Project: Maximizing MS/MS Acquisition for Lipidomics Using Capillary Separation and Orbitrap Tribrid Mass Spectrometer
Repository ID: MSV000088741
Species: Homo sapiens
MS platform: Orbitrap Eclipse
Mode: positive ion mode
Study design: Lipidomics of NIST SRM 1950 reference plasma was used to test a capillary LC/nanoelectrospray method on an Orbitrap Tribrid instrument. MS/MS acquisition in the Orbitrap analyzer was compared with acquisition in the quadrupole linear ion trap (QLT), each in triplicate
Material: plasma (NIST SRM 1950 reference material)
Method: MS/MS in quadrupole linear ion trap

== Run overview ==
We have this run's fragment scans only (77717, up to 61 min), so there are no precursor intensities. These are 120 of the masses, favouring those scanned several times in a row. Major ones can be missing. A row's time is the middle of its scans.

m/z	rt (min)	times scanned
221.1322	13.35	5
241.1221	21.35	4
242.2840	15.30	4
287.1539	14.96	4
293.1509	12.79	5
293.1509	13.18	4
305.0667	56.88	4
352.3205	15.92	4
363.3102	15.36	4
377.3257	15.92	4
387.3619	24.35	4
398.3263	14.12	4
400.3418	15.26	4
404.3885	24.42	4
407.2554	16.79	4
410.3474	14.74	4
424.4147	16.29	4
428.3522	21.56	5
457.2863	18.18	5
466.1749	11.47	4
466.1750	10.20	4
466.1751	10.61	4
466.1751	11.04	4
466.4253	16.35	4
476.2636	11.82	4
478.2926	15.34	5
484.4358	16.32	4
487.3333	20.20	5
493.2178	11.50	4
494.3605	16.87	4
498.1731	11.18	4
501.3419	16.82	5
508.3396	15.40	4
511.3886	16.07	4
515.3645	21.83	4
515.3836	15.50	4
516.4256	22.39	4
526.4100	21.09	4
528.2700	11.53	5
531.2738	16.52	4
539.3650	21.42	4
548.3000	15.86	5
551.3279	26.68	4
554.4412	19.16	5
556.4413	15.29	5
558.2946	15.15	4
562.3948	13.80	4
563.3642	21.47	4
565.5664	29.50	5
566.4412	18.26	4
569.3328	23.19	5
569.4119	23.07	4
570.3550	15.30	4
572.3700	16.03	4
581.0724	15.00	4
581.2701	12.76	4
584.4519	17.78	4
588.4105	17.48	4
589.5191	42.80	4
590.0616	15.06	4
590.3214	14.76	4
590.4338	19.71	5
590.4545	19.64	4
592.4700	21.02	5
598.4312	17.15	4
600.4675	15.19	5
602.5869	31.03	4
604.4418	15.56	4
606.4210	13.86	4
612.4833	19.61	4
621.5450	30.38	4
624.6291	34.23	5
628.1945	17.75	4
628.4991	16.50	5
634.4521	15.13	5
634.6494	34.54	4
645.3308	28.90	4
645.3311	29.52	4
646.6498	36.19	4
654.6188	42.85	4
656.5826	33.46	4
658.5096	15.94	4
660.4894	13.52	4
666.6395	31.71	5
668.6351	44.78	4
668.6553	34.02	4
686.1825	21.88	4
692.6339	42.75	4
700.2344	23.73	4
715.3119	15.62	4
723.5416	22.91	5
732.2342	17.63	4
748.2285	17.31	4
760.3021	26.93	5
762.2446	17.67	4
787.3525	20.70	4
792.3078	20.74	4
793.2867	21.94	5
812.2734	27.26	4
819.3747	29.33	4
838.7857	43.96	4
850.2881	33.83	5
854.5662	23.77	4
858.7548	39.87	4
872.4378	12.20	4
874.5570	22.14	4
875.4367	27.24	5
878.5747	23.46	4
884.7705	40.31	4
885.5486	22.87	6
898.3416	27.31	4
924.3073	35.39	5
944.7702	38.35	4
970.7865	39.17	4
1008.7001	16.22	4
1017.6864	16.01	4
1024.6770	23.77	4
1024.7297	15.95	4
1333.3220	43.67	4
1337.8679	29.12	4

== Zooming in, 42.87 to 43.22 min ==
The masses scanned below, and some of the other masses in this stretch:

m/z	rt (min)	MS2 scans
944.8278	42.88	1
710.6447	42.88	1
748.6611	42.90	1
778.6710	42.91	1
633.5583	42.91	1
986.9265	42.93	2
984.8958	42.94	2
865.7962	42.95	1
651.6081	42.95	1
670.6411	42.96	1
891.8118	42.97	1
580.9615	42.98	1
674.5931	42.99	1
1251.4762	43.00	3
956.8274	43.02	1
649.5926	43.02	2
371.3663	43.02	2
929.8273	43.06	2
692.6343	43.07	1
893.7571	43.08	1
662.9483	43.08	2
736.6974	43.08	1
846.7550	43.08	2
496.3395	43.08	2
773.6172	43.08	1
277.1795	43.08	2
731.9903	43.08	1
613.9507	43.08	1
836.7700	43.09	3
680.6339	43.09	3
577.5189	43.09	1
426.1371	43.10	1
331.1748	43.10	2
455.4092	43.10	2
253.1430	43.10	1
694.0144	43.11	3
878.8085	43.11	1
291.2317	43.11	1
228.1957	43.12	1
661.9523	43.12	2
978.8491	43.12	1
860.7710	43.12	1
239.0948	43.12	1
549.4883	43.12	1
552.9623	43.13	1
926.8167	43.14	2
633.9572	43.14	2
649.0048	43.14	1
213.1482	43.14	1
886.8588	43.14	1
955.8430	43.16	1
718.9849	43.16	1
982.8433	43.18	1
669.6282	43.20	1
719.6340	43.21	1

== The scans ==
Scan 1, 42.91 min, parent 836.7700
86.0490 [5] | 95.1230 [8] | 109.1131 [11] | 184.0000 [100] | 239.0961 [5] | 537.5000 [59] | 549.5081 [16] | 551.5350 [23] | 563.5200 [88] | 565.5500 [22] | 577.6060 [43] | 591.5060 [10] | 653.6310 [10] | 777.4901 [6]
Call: Ion formula probably C52H102NO6+.

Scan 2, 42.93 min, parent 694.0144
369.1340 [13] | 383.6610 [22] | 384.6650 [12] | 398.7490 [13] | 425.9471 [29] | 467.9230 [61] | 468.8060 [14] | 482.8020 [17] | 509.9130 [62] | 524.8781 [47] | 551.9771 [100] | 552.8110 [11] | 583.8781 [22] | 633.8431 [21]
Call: Likely inorganic or metal-containing ion.

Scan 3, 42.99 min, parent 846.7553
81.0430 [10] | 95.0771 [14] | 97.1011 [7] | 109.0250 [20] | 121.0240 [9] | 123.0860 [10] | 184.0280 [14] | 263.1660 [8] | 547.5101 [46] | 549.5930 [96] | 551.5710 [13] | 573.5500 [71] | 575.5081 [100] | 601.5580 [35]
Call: Composition C53H100NO6+; not identified further.

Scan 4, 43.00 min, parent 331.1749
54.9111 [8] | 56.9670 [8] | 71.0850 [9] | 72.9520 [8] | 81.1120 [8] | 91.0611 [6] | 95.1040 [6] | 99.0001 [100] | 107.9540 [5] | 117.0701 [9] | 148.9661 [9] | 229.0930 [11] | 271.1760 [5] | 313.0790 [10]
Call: No formula scored well. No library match.

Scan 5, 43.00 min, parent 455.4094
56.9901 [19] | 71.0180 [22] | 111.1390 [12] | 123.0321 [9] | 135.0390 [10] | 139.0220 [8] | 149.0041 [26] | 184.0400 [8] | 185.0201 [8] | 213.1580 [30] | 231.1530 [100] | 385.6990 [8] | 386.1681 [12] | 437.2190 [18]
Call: Ion formula probably C28H55O4+. Much of the strong signal is not assigned to this ion.

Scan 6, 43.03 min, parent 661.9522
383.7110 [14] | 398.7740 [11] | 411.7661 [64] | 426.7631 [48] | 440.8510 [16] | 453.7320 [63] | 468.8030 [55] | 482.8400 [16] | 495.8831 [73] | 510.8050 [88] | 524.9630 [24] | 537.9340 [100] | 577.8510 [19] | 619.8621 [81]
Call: Likely inorganic or metal-containing ion.

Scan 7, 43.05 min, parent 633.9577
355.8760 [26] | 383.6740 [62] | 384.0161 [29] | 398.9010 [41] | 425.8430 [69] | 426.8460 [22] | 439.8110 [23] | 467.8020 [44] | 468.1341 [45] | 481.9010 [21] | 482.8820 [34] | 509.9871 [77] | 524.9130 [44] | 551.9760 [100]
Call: Likely inorganic or metal-containing ion.

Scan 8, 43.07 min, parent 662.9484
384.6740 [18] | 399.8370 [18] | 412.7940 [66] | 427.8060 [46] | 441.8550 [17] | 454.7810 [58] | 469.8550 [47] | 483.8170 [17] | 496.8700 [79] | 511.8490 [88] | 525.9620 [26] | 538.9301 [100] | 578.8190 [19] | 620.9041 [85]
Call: Likely inorganic or metal-containing ion.

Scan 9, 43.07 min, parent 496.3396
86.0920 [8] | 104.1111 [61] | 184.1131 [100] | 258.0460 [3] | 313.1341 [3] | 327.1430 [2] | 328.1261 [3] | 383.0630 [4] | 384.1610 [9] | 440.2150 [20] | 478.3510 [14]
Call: Ion formula probably C24H51NO7P+.

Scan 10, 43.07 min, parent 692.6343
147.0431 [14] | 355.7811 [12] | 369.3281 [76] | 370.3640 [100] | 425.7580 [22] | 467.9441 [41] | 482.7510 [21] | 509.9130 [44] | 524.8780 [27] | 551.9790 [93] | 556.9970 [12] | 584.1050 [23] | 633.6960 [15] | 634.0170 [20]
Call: Ion formula probably C47H82NO2+. Much of the strong signal is not assigned to this ion.

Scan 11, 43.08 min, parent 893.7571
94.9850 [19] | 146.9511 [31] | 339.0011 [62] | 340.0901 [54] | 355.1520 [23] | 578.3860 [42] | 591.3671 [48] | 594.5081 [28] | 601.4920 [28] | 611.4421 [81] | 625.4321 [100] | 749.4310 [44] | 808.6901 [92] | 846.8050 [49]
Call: Ion formula probably C56H102NaO6+. A better scan would help confirm this.

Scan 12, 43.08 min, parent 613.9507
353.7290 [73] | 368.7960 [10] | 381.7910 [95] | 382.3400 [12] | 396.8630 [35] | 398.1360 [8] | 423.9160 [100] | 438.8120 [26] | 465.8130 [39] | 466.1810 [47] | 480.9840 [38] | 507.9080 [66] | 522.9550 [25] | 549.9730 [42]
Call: Likely inorganic or metal-containing ion.

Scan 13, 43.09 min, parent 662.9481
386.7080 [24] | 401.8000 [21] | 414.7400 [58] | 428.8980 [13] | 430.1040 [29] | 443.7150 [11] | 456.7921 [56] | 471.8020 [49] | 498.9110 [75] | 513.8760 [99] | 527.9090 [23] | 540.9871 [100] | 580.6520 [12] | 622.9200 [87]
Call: Likely inorganic or metal-containing ion.

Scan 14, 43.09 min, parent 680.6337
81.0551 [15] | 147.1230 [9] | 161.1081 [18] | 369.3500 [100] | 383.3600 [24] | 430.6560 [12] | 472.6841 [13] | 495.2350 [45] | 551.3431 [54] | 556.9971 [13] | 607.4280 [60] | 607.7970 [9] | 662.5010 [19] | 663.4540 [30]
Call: Level 3: CE 19:2 | C46H78O2 | [M+NH4]+. The chain is known only by its carbons and double bonds.
Fragment ions:
- 369.3500 C27H45+

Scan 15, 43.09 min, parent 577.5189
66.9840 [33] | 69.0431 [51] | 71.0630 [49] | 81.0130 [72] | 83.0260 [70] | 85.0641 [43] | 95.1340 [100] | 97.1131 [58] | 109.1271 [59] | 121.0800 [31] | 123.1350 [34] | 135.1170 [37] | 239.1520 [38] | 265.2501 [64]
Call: Ion formula probably C37H69O4+.

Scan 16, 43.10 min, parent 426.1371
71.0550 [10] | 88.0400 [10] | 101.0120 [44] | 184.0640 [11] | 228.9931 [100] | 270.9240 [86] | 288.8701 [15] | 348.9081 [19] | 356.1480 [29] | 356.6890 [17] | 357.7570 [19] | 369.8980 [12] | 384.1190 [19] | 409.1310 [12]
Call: No formula scored well. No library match.

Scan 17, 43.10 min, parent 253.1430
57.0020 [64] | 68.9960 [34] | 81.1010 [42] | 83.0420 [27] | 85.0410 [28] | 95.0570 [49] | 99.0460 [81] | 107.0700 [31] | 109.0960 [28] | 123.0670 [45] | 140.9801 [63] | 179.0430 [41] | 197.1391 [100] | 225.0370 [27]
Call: No formula scored well. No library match.

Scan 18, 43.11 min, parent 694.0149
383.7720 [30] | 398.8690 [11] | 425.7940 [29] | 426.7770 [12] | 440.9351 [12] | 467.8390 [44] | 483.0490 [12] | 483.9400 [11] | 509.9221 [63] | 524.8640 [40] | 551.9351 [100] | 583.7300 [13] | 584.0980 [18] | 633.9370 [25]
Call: Likely inorganic or metal-containing ion.

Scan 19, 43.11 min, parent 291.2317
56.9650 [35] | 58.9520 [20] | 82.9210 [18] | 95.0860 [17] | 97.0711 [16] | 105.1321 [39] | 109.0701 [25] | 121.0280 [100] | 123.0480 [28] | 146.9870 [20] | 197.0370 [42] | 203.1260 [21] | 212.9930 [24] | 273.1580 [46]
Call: Ion formula probably C19H31O2+. Much of the strong signal is not assigned to this ion.

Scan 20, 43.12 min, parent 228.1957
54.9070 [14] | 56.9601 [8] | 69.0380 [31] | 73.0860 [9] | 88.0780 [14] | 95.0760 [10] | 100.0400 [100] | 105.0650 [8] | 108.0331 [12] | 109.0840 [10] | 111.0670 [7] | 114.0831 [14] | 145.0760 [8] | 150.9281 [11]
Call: Ion formula probably C13H26NO2+.

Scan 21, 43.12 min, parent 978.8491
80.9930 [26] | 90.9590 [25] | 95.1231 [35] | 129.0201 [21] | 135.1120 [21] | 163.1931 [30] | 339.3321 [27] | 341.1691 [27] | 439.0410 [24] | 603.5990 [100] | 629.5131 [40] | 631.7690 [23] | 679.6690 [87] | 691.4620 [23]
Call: Ion formula probably C63H112NO6+.

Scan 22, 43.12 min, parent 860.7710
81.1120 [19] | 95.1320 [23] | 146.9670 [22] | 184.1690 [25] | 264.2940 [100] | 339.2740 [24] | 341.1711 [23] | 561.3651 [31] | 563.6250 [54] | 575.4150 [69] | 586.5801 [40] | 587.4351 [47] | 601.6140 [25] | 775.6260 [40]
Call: Ion formula probably C54H102NO6+. Much of the strong signal is not assigned to this ion.

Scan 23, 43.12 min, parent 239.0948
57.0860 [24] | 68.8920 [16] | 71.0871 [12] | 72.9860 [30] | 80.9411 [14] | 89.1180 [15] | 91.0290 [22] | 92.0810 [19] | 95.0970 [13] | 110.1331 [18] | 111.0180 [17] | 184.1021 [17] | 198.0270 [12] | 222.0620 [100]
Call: No formula scored well. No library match.

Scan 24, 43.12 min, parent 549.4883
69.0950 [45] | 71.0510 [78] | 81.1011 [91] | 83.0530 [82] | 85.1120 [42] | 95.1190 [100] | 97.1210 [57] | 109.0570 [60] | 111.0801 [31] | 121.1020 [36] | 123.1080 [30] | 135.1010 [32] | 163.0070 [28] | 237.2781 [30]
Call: No formula scored well. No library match.

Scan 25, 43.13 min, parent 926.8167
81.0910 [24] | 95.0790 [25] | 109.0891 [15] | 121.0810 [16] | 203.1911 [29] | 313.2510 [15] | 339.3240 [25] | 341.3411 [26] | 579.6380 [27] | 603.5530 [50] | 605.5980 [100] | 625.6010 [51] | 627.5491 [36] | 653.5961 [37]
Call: Ion formula probably C59H108NO6+.

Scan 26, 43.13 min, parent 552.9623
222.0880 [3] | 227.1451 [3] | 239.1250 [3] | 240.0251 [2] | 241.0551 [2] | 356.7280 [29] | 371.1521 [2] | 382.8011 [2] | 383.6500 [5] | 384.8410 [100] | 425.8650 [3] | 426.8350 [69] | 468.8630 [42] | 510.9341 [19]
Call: Likely inorganic or metal-containing ion.

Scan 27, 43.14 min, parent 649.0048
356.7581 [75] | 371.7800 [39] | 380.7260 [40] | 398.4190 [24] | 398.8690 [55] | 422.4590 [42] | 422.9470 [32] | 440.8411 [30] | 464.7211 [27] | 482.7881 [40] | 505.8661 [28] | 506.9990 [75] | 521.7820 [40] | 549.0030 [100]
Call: Likely inorganic or metal-containing ion.

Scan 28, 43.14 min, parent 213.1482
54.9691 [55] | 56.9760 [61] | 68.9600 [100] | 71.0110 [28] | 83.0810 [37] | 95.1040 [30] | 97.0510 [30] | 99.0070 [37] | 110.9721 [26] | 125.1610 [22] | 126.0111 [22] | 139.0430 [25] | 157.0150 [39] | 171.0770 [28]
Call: No formula scored well. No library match.

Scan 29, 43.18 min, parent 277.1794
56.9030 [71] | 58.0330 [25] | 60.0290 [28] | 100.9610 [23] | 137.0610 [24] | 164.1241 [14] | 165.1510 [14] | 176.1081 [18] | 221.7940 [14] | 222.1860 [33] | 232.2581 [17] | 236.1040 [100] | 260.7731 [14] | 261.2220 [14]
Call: No formula scored well. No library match.

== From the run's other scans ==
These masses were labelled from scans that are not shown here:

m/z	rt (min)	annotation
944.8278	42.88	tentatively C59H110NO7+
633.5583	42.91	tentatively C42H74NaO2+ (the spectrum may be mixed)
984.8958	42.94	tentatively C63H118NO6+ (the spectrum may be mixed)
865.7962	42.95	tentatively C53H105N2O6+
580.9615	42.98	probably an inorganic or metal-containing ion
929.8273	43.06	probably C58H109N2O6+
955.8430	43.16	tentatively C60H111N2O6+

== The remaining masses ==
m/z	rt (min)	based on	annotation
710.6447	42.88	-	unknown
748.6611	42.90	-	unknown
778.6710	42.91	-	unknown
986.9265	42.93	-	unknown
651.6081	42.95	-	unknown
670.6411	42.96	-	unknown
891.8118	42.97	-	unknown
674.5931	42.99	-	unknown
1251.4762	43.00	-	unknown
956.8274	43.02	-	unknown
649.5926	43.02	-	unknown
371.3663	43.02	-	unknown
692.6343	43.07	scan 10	tentatively C47H82NO2+ (the spectrum may be mixed)
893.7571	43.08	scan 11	tentatively C56H102NaO6+
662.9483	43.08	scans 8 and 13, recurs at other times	probably an inorganic or metal-containing ion (perhaps background, or a peak's tail)
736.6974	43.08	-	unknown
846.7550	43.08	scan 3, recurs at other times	probably C53H100NO6+ (perhaps background, or a peak's tail)
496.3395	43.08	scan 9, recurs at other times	tentatively C24H51NO7P+ (perhaps background, or a peak's tail)
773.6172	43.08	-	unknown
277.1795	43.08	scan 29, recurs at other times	unknown (perhaps background, or a peak's tail)
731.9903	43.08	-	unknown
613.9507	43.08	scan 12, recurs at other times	probably an inorganic or metal-containing ion (perhaps background, or a peak's tail)
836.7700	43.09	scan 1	tentatively C52H102NO6+
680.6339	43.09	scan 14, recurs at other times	CE 19:2, C46H78O2 [M+NH4]+ (perhaps background, or a peak's tail)
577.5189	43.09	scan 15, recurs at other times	tentatively C37H69O4+ (perhaps background, or a peak's tail)
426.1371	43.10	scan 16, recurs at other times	unknown (perhaps background, or a peak's tail)
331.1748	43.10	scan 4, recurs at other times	unknown (perhaps background, or a peak's tail)
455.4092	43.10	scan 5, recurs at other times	tentatively C28H55O4+ (the spectrum may be mixed) (perhaps background, or a peak's tail)
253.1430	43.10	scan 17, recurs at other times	unknown (perhaps background, or a peak's tail)
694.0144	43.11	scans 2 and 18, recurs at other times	probably an inorganic or metal-containing ion (perhaps background, or a peak's tail)
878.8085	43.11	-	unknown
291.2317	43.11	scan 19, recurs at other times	tentatively C19H31O2+ (the spectrum may be mixed) (perhaps background, or a peak's tail)
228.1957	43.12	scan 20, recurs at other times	tentatively C13H26NO2+ (perhaps background, or a peak's tail)
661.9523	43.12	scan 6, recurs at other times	probably an inorganic or metal-containing ion (perhaps background, or a peak's tail)
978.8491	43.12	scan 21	tentatively C63H112NO6+
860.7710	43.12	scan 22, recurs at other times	tentatively C54H102NO6+ (the spectrum may be mixed) (perhaps background, or a peak's tail)
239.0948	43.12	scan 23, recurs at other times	unknown (perhaps background, or a peak's tail)
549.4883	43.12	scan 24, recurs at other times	unknown (perhaps background, or a peak's tail)
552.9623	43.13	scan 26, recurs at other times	probably an inorganic or metal-containing ion (perhaps background, or a peak's tail)
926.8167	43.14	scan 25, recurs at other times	tentatively C59H108NO6+ (perhaps background, or a peak's tail)
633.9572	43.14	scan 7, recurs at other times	probably an inorganic or metal-containing ion (perhaps background, or a peak's tail)
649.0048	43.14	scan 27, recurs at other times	probably an inorganic or metal-containing ion (perhaps background, or a peak's tail)
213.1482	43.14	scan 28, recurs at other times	unknown (perhaps background, or a peak's tail)
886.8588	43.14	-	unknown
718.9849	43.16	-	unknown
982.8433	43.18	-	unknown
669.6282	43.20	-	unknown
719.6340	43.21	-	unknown